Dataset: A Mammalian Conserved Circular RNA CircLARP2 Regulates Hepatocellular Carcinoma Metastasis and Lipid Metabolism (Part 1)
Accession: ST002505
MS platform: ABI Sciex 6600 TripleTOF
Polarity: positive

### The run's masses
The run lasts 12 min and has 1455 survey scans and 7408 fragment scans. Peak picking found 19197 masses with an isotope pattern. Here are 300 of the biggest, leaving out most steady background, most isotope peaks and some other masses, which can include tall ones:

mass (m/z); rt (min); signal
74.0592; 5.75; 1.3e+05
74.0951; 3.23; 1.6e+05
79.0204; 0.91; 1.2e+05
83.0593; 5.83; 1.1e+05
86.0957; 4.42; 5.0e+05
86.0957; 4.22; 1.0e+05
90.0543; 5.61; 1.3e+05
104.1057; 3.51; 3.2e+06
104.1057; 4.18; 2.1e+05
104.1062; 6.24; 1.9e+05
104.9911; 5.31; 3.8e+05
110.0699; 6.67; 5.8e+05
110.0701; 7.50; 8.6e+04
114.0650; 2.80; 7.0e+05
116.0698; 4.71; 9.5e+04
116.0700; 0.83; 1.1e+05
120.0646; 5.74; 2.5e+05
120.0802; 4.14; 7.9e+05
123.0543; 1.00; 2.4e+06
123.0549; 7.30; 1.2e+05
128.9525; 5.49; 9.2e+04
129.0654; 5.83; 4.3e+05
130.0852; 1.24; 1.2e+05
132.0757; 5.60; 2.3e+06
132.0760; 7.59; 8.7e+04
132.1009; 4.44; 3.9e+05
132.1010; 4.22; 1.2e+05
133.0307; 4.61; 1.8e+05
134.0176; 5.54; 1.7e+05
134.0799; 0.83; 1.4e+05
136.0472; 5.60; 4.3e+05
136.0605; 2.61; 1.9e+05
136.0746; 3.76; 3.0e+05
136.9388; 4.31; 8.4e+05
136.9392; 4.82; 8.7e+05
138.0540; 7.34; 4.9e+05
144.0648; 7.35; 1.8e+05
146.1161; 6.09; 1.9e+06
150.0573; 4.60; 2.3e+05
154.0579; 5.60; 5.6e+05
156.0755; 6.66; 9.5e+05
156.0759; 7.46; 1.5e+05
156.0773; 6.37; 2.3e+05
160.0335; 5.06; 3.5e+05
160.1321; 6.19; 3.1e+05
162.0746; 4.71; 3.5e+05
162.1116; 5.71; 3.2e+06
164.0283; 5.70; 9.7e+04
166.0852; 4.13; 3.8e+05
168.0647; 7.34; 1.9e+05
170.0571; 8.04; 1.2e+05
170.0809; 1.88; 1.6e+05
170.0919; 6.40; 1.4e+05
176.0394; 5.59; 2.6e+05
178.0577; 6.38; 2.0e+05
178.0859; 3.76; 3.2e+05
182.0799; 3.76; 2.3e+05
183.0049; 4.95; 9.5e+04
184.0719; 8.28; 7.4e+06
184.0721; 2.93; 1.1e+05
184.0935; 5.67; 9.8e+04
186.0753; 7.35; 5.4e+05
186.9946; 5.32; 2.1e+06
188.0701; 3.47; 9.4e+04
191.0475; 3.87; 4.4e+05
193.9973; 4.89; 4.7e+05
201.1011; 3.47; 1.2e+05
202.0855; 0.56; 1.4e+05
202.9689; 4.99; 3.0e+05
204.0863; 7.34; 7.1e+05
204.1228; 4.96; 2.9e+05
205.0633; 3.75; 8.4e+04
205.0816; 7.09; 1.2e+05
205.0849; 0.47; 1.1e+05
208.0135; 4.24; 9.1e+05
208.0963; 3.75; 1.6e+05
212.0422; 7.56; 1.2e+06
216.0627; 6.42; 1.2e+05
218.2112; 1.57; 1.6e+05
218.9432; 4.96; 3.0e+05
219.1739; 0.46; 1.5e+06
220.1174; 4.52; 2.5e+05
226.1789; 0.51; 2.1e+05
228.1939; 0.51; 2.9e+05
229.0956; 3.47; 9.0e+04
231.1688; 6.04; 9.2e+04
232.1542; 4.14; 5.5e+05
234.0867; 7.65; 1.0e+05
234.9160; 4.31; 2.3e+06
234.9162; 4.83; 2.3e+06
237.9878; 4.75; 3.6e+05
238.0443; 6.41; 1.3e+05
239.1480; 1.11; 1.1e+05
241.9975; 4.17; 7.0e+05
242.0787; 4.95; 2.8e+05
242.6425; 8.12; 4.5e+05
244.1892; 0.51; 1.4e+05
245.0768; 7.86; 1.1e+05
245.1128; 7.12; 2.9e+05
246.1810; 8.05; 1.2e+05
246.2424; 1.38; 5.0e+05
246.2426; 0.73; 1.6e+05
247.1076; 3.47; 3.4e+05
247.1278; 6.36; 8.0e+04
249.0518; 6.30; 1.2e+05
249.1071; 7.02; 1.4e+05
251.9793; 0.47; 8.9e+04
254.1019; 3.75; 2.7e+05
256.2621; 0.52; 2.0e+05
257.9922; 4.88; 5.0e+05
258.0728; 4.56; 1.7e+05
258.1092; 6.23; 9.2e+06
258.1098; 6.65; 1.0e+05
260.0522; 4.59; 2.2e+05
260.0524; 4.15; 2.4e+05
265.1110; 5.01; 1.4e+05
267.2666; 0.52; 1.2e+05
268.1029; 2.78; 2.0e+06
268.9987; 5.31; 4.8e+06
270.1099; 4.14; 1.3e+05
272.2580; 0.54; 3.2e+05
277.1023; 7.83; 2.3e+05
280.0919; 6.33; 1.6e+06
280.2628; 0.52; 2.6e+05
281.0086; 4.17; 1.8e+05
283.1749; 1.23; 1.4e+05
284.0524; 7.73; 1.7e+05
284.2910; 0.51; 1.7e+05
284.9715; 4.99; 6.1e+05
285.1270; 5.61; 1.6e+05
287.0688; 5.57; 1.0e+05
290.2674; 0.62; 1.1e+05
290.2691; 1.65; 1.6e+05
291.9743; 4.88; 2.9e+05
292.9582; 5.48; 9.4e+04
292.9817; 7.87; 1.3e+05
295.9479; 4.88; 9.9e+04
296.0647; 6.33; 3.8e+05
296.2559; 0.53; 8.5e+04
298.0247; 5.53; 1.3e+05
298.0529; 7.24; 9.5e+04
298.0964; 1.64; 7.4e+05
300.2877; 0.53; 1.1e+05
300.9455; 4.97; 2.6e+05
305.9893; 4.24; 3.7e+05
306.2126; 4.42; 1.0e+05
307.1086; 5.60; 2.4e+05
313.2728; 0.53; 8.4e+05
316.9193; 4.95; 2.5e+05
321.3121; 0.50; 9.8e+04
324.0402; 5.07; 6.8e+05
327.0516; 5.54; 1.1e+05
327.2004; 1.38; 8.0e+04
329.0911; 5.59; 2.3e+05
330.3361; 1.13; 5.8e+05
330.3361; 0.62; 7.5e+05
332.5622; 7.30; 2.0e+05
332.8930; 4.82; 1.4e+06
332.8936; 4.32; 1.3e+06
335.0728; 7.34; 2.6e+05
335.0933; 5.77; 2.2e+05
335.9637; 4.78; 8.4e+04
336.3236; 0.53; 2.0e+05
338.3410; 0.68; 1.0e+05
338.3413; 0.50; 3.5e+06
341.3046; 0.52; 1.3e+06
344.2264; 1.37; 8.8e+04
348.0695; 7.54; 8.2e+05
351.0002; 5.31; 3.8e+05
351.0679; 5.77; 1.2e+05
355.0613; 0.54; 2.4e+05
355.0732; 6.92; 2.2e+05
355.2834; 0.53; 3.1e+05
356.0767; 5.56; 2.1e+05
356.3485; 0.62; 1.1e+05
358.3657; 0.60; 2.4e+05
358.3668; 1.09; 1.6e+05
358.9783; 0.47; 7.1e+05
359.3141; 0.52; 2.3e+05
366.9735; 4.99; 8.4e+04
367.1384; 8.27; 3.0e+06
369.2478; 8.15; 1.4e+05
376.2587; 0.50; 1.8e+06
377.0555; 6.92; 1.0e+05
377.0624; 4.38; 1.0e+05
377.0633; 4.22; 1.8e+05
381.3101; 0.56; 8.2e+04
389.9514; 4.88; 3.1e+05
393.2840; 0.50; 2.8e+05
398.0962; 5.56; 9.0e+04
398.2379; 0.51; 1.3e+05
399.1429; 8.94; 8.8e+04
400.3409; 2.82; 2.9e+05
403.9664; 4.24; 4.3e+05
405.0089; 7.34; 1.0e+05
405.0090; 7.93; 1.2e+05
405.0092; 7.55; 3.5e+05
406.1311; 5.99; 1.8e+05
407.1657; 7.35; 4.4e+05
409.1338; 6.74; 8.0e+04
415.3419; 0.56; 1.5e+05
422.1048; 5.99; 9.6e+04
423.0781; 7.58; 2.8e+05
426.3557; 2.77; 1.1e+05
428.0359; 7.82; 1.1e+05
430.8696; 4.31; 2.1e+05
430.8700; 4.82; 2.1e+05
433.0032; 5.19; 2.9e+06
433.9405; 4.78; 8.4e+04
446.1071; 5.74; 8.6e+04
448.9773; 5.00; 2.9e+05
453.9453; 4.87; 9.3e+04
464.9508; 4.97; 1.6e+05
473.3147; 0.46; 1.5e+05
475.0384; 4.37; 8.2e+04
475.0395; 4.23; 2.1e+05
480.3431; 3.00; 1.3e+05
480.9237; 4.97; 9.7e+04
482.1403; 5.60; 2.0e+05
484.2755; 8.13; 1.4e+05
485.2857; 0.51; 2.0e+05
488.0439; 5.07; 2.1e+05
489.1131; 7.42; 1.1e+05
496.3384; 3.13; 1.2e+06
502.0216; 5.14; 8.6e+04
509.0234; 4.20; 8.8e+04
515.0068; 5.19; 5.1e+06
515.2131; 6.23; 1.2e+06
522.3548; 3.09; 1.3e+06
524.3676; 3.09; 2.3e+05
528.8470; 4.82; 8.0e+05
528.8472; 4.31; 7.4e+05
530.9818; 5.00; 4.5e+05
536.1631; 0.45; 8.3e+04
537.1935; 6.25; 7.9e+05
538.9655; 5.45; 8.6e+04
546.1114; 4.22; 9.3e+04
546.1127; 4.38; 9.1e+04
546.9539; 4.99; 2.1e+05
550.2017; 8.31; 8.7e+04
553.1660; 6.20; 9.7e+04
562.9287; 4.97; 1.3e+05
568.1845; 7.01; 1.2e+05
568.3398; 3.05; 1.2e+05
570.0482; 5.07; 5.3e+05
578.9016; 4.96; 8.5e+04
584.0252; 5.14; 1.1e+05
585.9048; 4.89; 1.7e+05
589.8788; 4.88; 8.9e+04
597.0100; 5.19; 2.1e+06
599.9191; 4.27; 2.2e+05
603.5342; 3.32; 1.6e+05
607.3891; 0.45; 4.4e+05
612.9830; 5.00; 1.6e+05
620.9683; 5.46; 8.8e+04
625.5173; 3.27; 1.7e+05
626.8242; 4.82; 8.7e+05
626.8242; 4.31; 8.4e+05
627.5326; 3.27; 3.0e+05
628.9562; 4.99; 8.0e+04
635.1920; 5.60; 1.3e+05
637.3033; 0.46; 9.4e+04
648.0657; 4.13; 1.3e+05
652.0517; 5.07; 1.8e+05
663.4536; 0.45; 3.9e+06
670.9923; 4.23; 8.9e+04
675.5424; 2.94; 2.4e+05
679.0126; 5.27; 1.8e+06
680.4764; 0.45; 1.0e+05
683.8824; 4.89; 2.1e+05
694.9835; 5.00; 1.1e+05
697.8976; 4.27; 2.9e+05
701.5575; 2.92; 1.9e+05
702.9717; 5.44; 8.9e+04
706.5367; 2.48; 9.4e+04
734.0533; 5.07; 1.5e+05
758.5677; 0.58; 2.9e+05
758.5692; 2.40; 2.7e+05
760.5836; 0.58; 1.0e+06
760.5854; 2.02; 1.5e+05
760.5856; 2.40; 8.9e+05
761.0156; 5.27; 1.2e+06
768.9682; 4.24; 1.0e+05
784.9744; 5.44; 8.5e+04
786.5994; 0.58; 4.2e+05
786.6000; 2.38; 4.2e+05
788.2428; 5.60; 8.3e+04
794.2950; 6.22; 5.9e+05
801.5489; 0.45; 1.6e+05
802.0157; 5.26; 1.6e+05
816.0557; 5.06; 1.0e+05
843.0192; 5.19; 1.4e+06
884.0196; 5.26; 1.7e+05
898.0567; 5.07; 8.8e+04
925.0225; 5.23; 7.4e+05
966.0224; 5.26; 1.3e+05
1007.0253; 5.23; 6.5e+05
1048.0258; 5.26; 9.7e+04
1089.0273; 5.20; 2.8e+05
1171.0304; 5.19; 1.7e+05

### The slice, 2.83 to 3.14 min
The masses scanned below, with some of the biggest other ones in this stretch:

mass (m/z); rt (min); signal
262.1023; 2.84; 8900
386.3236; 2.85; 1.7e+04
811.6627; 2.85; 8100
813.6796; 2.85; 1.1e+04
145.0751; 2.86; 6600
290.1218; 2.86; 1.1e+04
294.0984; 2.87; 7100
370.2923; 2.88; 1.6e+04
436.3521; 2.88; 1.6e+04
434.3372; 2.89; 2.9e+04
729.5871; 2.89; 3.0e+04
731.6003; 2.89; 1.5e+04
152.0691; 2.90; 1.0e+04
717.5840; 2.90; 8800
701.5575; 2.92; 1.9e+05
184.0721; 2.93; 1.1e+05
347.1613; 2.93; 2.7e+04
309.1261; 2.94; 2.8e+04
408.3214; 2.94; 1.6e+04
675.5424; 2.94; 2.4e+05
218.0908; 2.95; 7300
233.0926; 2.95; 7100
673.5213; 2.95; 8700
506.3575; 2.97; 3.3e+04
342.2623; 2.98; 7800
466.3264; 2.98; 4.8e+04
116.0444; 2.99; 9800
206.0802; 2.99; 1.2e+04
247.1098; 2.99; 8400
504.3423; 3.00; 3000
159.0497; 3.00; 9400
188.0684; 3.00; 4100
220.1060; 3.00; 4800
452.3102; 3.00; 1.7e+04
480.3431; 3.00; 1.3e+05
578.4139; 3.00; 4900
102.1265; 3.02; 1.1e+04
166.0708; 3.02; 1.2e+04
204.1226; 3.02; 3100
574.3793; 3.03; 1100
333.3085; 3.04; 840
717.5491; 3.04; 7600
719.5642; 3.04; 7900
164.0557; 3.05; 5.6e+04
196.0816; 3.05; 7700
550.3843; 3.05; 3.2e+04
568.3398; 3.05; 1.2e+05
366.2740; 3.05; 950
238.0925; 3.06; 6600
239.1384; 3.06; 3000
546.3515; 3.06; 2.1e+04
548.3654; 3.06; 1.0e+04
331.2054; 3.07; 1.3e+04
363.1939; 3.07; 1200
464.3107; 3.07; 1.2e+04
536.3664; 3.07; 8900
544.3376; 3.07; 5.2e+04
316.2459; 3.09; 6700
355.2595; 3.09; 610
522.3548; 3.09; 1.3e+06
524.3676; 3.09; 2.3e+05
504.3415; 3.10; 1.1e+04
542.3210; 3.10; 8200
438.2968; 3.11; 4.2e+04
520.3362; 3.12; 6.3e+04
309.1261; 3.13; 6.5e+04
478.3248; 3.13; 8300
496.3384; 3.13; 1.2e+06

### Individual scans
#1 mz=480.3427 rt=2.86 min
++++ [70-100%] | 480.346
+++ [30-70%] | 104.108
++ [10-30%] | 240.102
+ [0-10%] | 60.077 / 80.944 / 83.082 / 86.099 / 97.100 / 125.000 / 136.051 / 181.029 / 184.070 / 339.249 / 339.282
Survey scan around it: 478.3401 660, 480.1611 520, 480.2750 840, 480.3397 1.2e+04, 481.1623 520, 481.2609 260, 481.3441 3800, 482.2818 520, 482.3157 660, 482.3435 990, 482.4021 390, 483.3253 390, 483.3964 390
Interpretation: Best ion formula, uncertain: C24H51NO6P+. This scan alone may not settle the call.

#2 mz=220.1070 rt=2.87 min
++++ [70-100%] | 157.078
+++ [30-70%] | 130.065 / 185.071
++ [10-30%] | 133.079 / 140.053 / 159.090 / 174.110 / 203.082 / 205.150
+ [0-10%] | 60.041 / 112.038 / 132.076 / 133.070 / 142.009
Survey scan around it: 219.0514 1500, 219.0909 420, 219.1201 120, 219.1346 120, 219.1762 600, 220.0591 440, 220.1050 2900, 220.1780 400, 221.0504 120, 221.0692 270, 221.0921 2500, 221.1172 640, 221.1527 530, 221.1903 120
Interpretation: Best ion formula, uncertain: C11H14N3O2+. The call may need more than this one scan. Some main peaks are unassigned, so the spectrum may be mixed.

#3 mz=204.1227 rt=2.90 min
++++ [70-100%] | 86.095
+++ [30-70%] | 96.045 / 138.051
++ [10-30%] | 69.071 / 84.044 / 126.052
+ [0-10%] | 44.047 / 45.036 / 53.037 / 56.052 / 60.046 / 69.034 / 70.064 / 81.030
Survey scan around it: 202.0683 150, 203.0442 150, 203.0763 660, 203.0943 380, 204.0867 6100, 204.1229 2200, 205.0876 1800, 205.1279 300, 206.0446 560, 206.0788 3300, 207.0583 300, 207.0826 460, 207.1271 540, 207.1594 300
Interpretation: Best ion formula, uncertain: C9H18NO4+. Some main peaks are unassigned, so the spectrum may be mixed. The spectrum may be mixed.

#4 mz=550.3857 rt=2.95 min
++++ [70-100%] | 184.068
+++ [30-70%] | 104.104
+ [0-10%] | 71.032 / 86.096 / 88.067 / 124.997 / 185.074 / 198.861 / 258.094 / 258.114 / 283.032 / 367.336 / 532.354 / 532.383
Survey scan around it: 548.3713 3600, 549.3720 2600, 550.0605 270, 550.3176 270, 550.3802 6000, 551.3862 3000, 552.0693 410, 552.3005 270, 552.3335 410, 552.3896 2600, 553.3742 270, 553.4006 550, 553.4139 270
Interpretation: Ion formula C28H57NO7P+; adduct and structure open. This scan alone may not settle the call. Some main peaks are unassigned, so the spectrum may be mixed.

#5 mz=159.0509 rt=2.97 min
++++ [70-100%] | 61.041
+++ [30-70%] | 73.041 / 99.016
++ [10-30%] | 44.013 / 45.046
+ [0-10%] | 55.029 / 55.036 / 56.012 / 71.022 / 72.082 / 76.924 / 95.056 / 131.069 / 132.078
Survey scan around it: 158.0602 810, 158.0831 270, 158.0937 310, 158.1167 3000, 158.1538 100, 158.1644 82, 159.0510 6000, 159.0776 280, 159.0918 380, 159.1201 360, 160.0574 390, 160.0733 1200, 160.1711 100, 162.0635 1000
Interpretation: [M+H]+ of C4H6N4O3; best candidate, uncertain: Allantoin, NC(=O)NC1N=C(O)N=C1O. Confidence 0.70. Likely class: Azoles. This scan alone may not settle the call.
Annotated peaks: 44.013 = CH2NO+ (loss of C3H5N3O2) | 55.029 = C2H3N2+ (loss of C2H4N2O3) | 73.041 = C2H5N2O+ (loss of C2H2N2O2)
Candidates for C4H6N4O3 [M+H]+, with the chance of each: 70% Allantoin, NC(=O)NC1N=C(O)N=C1O | 5% 5-diazenyl-6-hydroxy-1,3-diazinane-2,4-dione, N=NC1C(=O)NC(=O)NC1O | 5% (5-hydroxy-2-oxo-1H-imidazol-3-yl)urea, NC(=O)Nn1cc(O)[nH]c1=O | 20% none of these

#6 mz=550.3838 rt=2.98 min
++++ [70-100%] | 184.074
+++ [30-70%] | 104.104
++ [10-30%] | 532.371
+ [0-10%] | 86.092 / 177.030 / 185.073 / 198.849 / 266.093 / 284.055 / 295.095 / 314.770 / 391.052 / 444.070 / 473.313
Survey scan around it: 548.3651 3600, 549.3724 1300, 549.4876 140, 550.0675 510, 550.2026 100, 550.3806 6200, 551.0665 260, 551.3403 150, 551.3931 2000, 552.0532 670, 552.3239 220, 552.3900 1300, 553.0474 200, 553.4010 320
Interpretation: Likely the lipid LPC 20:1 (C28H56NO7P, [M+H]+). Confidence 0.87.
Annotated peaks: 266.093 = C13H17NO3P+ | 532.371 = C28H55NO6P+ (loss of H2O)

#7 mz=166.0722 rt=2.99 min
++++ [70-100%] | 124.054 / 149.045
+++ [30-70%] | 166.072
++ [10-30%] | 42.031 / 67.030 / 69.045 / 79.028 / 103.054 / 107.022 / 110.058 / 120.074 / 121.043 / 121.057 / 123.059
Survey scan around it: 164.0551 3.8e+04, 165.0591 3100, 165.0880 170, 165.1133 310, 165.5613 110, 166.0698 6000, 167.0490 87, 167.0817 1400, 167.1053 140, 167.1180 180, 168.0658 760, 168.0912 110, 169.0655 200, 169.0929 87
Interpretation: Ion formula C6H8N5O+; adduct and structure open. This scan alone may not settle the call.

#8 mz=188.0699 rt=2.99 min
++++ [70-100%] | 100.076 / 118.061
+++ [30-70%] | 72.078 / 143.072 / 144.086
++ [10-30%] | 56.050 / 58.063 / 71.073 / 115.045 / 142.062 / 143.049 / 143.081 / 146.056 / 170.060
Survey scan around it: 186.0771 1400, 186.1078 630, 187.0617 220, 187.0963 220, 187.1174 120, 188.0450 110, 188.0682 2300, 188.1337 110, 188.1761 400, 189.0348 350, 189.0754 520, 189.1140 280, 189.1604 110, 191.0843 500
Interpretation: Ion formula C11H10NO2+; adduct and structure open. Some main peaks are unassigned, so the spectrum may be mixed.

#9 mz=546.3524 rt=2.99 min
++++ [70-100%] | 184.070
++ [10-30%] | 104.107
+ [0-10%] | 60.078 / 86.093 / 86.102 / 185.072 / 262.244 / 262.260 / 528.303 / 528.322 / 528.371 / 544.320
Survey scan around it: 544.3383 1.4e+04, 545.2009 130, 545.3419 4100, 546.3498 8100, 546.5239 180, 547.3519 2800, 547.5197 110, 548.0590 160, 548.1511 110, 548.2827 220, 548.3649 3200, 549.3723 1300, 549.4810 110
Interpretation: Best ion formula, uncertain: C28H53NO7P+. The call may need more than this one scan.

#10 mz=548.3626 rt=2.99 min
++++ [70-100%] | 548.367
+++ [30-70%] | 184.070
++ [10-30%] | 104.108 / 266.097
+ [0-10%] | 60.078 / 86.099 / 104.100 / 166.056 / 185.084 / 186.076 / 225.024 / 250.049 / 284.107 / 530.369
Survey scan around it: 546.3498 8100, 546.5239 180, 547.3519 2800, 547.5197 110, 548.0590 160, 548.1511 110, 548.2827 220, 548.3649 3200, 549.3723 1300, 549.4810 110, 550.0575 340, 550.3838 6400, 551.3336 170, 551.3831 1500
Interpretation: Best ion formula, uncertain: C28H53NO7P+. What was isolated is the M+2 isotope of that ion.

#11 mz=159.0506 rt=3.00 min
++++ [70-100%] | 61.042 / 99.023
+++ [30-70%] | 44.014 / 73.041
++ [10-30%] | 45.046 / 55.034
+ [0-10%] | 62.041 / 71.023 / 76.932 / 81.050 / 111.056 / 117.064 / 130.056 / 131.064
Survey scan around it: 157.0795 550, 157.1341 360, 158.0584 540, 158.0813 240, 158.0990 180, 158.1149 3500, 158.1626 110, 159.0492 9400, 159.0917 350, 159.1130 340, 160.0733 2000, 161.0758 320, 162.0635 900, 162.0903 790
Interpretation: Ion formula C4H7N4O3+; adduct and structure open. This scan alone may not settle the call. Some main peaks are unassigned, so the spectrum may be mixed.

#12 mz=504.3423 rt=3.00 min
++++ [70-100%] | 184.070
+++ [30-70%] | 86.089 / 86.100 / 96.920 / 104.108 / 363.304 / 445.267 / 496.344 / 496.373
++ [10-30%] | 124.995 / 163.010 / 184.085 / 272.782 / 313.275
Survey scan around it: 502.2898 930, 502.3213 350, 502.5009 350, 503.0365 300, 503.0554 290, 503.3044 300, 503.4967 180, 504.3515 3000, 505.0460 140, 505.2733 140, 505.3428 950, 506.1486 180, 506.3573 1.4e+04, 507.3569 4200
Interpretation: Best ion formula, uncertain: C26H51NO6P+. Another ion of the same compound would help confirm this.

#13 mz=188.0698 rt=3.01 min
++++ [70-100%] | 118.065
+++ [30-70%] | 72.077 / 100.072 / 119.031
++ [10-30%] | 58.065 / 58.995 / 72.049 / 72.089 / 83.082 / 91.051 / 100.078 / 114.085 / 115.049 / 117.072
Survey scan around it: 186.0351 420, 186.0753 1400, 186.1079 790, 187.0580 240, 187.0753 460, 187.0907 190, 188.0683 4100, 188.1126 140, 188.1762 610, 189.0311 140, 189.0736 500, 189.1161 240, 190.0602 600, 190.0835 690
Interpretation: Ion formula C11H10NO2+; adduct and structure open. This scan alone may not settle the call. Some main peaks are unassigned, so the spectrum may be mixed.

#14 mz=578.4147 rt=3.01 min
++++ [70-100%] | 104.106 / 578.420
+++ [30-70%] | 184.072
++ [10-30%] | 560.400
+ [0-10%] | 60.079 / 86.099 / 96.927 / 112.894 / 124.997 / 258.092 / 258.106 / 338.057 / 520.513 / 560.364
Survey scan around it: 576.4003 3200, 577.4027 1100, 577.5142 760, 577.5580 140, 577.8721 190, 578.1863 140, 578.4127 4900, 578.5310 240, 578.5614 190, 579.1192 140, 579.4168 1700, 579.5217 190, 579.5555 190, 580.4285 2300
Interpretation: [M+H]+ of LPC 22:1, C30H60NO7P (rule-based lipid annotation).
Annotated peaks: 104.106 = C5H14NO+ | 184.072 = C5H15NO4P+ | 578.420 = precursor

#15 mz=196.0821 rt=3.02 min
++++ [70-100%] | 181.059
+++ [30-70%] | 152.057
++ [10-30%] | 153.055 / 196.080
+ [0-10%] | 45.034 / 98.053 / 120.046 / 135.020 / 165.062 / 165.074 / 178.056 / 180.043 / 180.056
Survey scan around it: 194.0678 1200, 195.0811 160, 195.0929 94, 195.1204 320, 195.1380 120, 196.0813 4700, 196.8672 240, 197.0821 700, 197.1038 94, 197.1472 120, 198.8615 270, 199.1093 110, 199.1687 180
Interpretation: Likely formula C7H9N5O2 ([M+H]+, ion C7H10N5O2+). This scan alone may not settle the call. Confidence 0.74.
Annotated peaks: 152.057 = C5H6N5O+ (loss of C2H4O) | 196.080 = precursor

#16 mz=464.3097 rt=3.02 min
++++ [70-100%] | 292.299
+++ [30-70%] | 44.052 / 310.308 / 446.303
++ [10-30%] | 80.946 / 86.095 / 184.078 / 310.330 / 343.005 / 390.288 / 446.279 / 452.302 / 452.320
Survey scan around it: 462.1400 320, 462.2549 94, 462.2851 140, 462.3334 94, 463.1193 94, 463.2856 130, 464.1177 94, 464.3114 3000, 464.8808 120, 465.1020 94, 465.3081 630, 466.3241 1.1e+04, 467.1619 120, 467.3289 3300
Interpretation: Likely the lipid LPE O-18:2 (C23H46NO6P, [M+H]+). Confidence 0.75.
Annotated peaks: 292.299 = C20H38N+ (loss of C3H9O6P) | 310.308 = C20H40NO+ (loss of C3H7O5P) | 446.303 = C23H45NO5P+ (loss of H2O)

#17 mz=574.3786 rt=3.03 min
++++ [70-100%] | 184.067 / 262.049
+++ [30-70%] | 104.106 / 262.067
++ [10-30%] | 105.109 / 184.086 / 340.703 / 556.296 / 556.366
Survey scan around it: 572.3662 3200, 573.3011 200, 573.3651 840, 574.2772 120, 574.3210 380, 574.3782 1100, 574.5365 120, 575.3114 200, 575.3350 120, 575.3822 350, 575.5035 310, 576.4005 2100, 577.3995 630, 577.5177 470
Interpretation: Best ion formula, uncertain: C28H58NNaO7P+. Another ion of the same compound would help confirm this.

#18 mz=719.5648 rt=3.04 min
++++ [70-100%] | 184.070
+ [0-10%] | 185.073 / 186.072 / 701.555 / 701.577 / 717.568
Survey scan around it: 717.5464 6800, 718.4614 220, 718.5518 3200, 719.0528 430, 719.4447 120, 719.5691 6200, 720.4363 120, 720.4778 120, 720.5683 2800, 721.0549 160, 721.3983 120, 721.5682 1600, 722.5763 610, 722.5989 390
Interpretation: Best ion formula, uncertain: C39H80N2O7P+. This scan alone may not settle the call.

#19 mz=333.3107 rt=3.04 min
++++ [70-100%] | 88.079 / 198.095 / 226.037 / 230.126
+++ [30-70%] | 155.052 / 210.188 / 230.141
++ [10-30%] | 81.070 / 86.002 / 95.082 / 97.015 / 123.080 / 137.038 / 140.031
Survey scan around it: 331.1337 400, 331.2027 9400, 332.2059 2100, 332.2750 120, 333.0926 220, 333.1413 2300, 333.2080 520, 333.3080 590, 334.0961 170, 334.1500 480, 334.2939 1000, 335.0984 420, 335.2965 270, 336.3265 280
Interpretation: Best ion formula, uncertain: C18H41N2O3+. Another ion of the same compound would help confirm this. Some main peaks are unassigned, so the spectrum may be mixed. The spectrum may be mixed.

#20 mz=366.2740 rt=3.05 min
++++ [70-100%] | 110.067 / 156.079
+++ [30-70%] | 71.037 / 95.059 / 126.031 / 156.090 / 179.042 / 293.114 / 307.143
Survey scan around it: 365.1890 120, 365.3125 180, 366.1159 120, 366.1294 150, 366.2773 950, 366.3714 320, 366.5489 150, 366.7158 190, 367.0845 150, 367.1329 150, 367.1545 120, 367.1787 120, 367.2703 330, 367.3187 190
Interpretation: Best ion formula, uncertain: C20H36N3O3+. Confidence 0.71. Likely class: Carboxylic acids and derivatives. The spectrum may be mixed.
Annotated peaks: 95.059 = C5H7N2+ | 156.079 = C11H10N+

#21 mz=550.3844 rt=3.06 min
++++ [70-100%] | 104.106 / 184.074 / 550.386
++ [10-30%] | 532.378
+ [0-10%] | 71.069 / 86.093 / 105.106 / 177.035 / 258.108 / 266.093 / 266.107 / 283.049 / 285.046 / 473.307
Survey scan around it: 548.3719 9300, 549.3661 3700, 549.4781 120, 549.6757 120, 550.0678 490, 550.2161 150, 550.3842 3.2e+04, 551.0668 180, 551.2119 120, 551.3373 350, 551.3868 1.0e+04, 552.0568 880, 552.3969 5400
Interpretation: Level 3: LPC 20:1 | C28H56NO7P | [M+H]+. The chain is known only by its carbons and double bonds.
Annotated peaks: 104.106 = C5H14NO+ | 258.108 = C8H21NO6P+ | 532.378 = C28H55NO6P+ (loss of H2O) | 550.386 = precursor

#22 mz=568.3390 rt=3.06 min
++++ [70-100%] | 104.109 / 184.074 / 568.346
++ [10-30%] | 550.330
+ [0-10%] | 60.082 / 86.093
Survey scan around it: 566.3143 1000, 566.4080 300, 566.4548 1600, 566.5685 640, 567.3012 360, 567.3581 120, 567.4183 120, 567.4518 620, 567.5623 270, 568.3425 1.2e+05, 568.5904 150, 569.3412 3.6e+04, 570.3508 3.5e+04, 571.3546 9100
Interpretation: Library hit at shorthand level: LPC 22:6 | C30H50NO7P | [M+H]+. Class: lysophosphatidylcholine.
Annotated peaks: 60.082 = C3H10N+ | 550.330 = C30H49NO6P+ (loss of H2O)

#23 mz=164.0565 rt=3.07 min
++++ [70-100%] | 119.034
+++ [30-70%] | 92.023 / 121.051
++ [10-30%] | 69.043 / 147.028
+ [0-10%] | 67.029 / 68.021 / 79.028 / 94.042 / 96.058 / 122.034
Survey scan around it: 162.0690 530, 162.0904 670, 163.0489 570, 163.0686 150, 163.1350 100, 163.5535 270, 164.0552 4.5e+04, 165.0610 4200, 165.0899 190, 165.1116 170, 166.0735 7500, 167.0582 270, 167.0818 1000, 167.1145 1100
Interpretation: Level 3: C6H5N5O | [M+H]+ | Pterin or isomer | N=c1nc(O)c2nccnc2[nH]1.
Annotated peaks: 92.023 = C4H2N3+ (loss of C2H4N2O) | 119.034 = C5H3N4+ (loss of CH3NO)

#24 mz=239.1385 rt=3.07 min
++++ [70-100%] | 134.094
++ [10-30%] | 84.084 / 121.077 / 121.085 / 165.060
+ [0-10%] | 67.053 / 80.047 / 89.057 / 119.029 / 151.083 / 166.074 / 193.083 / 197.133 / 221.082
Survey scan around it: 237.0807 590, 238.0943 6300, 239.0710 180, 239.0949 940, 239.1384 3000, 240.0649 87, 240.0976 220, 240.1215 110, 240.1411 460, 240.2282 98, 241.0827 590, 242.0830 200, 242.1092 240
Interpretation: Ion formula C10H24O4P+; adduct and structure open. May be an in-source fragment.

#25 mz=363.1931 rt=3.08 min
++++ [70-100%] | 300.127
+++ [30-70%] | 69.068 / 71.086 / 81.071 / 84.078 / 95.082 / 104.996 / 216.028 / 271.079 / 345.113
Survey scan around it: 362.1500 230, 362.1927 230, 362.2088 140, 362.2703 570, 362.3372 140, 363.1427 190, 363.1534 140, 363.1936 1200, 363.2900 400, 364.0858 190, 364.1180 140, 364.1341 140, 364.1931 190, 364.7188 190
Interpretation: Ion formula C19H32KO4+; adduct and structure open. Another ion of the same compound would help confirm this. Some main peaks are unassigned, so the spectrum may be mixed.

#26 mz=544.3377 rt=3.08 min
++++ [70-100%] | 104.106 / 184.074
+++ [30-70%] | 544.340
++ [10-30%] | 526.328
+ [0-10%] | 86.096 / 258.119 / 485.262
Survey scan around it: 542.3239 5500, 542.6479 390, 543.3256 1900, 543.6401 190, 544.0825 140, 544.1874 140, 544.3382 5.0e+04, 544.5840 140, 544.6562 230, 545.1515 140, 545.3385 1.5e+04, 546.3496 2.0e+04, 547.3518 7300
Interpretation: Ion formula C26H52NNaO7P+; adduct and structure open. Confidence 0.98. Likely class: Glycerophospholipids. Another ion of the same compound would help confirm this.
Annotated peaks: 86.096 = C5H12N+ | 104.106 = C5H14NO+ | 485.262 = C23H43NaO7P+ (loss of C3H9N) | 526.328 = C26H50NNaO6P+ (loss of H2O) | 544.340 = precursor

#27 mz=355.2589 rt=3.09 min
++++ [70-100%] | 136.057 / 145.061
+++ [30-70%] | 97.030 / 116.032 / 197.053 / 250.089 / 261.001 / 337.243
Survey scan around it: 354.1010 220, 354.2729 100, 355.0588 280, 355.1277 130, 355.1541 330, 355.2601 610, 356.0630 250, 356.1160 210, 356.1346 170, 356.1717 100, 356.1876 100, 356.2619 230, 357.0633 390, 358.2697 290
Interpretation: Best ion formula, uncertain: C19H35N2O4+. Another ion of the same compound would help confirm this. The spectrum may be mixed.

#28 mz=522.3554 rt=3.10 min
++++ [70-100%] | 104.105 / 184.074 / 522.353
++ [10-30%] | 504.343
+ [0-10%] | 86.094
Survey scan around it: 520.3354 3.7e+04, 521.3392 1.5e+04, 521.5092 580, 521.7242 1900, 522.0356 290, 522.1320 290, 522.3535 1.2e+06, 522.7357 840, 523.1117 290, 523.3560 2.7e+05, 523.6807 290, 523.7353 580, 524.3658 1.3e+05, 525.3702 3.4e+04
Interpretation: Lipid: LPC 18:1 (C26H52NO7P, [M+H]+). Double-bond position and branching are not determined.
Annotated peaks: 104.105 = C5H14NO+ | 504.343 = C26H51NO6P+ (loss of H2O) | 522.353 = precursor

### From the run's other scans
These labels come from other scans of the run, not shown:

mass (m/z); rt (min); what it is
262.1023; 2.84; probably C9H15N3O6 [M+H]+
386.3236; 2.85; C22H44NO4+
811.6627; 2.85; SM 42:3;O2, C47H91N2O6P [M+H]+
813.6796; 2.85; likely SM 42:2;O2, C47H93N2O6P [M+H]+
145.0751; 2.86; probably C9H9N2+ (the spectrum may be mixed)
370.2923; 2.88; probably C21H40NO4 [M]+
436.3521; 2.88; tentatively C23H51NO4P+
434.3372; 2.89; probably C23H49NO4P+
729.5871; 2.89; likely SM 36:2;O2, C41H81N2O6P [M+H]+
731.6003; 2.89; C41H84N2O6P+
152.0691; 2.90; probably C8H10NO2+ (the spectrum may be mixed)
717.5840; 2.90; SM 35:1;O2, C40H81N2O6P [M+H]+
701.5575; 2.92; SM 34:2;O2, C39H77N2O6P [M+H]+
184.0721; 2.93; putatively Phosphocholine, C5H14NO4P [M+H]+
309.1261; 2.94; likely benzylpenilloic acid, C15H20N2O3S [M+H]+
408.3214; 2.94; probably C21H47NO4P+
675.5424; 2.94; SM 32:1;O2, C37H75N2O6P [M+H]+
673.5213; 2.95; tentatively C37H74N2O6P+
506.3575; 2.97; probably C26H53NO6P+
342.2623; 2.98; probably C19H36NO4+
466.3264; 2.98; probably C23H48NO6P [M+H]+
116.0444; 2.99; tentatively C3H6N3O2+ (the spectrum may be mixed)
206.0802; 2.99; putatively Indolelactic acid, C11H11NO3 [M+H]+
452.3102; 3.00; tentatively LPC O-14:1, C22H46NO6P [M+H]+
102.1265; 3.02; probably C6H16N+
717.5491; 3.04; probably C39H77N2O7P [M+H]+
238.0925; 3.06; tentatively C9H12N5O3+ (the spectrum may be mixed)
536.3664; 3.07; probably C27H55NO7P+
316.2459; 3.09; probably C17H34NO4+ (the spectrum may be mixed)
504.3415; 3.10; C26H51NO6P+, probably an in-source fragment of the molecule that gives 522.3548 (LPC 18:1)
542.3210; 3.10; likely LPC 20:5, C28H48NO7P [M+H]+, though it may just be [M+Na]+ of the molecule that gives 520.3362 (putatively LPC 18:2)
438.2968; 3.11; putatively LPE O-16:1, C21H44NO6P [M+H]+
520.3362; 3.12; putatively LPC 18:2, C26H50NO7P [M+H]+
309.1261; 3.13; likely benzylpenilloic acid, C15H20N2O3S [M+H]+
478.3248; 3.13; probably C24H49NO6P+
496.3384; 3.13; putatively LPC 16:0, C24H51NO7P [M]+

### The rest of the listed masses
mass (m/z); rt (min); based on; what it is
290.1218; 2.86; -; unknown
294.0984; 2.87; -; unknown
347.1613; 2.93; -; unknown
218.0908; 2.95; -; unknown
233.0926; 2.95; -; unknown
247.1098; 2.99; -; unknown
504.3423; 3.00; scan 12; tentatively C26H51NO6P+
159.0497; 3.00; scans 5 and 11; tentatively Allantoin, C4H6N4O3 [M+H]+
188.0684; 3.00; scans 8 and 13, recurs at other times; probably C11H10NO2+ (the spectrum may be mixed) (perhaps background, or a peak's tail)
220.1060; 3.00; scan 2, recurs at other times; tentatively C11H14N3O2+ (the spectrum may be mixed) (perhaps background, or a peak's tail)
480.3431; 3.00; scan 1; tentatively C24H51NO6P+
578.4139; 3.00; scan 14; LPC 22:1, C30H60NO7P [M+H]+
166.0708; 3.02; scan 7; probably C6H8N5O+
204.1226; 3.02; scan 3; tentatively C9H18NO4+ (the spectrum may be mixed)
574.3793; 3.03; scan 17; tentatively C28H58NNaO7P+
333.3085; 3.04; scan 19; tentatively C18H41N2O3+ (the spectrum may be mixed)
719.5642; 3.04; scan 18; tentatively C39H80N2O7P+
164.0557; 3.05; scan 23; tentatively Pterin or an isomer, C6H5N5O [M+H]+
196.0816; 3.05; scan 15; probably C7H9N5O2 [M+H]+
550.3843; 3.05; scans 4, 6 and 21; likely LPC 20:1, C28H56NO7P [M+H]+
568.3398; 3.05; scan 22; putatively LPC 22:6, C30H50NO7P [M+H]+
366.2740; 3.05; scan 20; tentatively C20H36N3O3+ (the spectrum may be mixed)
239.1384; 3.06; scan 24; probably C10H24O4P+
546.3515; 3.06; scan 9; tentatively C28H53NO7P+
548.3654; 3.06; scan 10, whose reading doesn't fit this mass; unknown
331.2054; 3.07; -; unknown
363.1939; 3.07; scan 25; probably C19H32KO4+ (the spectrum may be mixed)
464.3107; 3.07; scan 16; likely LPE O-18:2, C23H46NO6P [M+H]+
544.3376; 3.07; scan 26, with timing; probably [M+Na]+ of the molecule that gives 522.3548 (LPC 18:1)
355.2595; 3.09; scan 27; tentatively C19H35N2O4+ (the spectrum may be mixed)
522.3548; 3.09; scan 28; LPC 18:1, C26H52NO7P [M+H]+
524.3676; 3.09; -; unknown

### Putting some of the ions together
- At 3.09 min, 3 masses probably come from one molecule, LPC 18:1 (C26H52NO7P): 522.3548 [M+H]+, 544.3376 [M+Na]+ and 504.3415 fragment.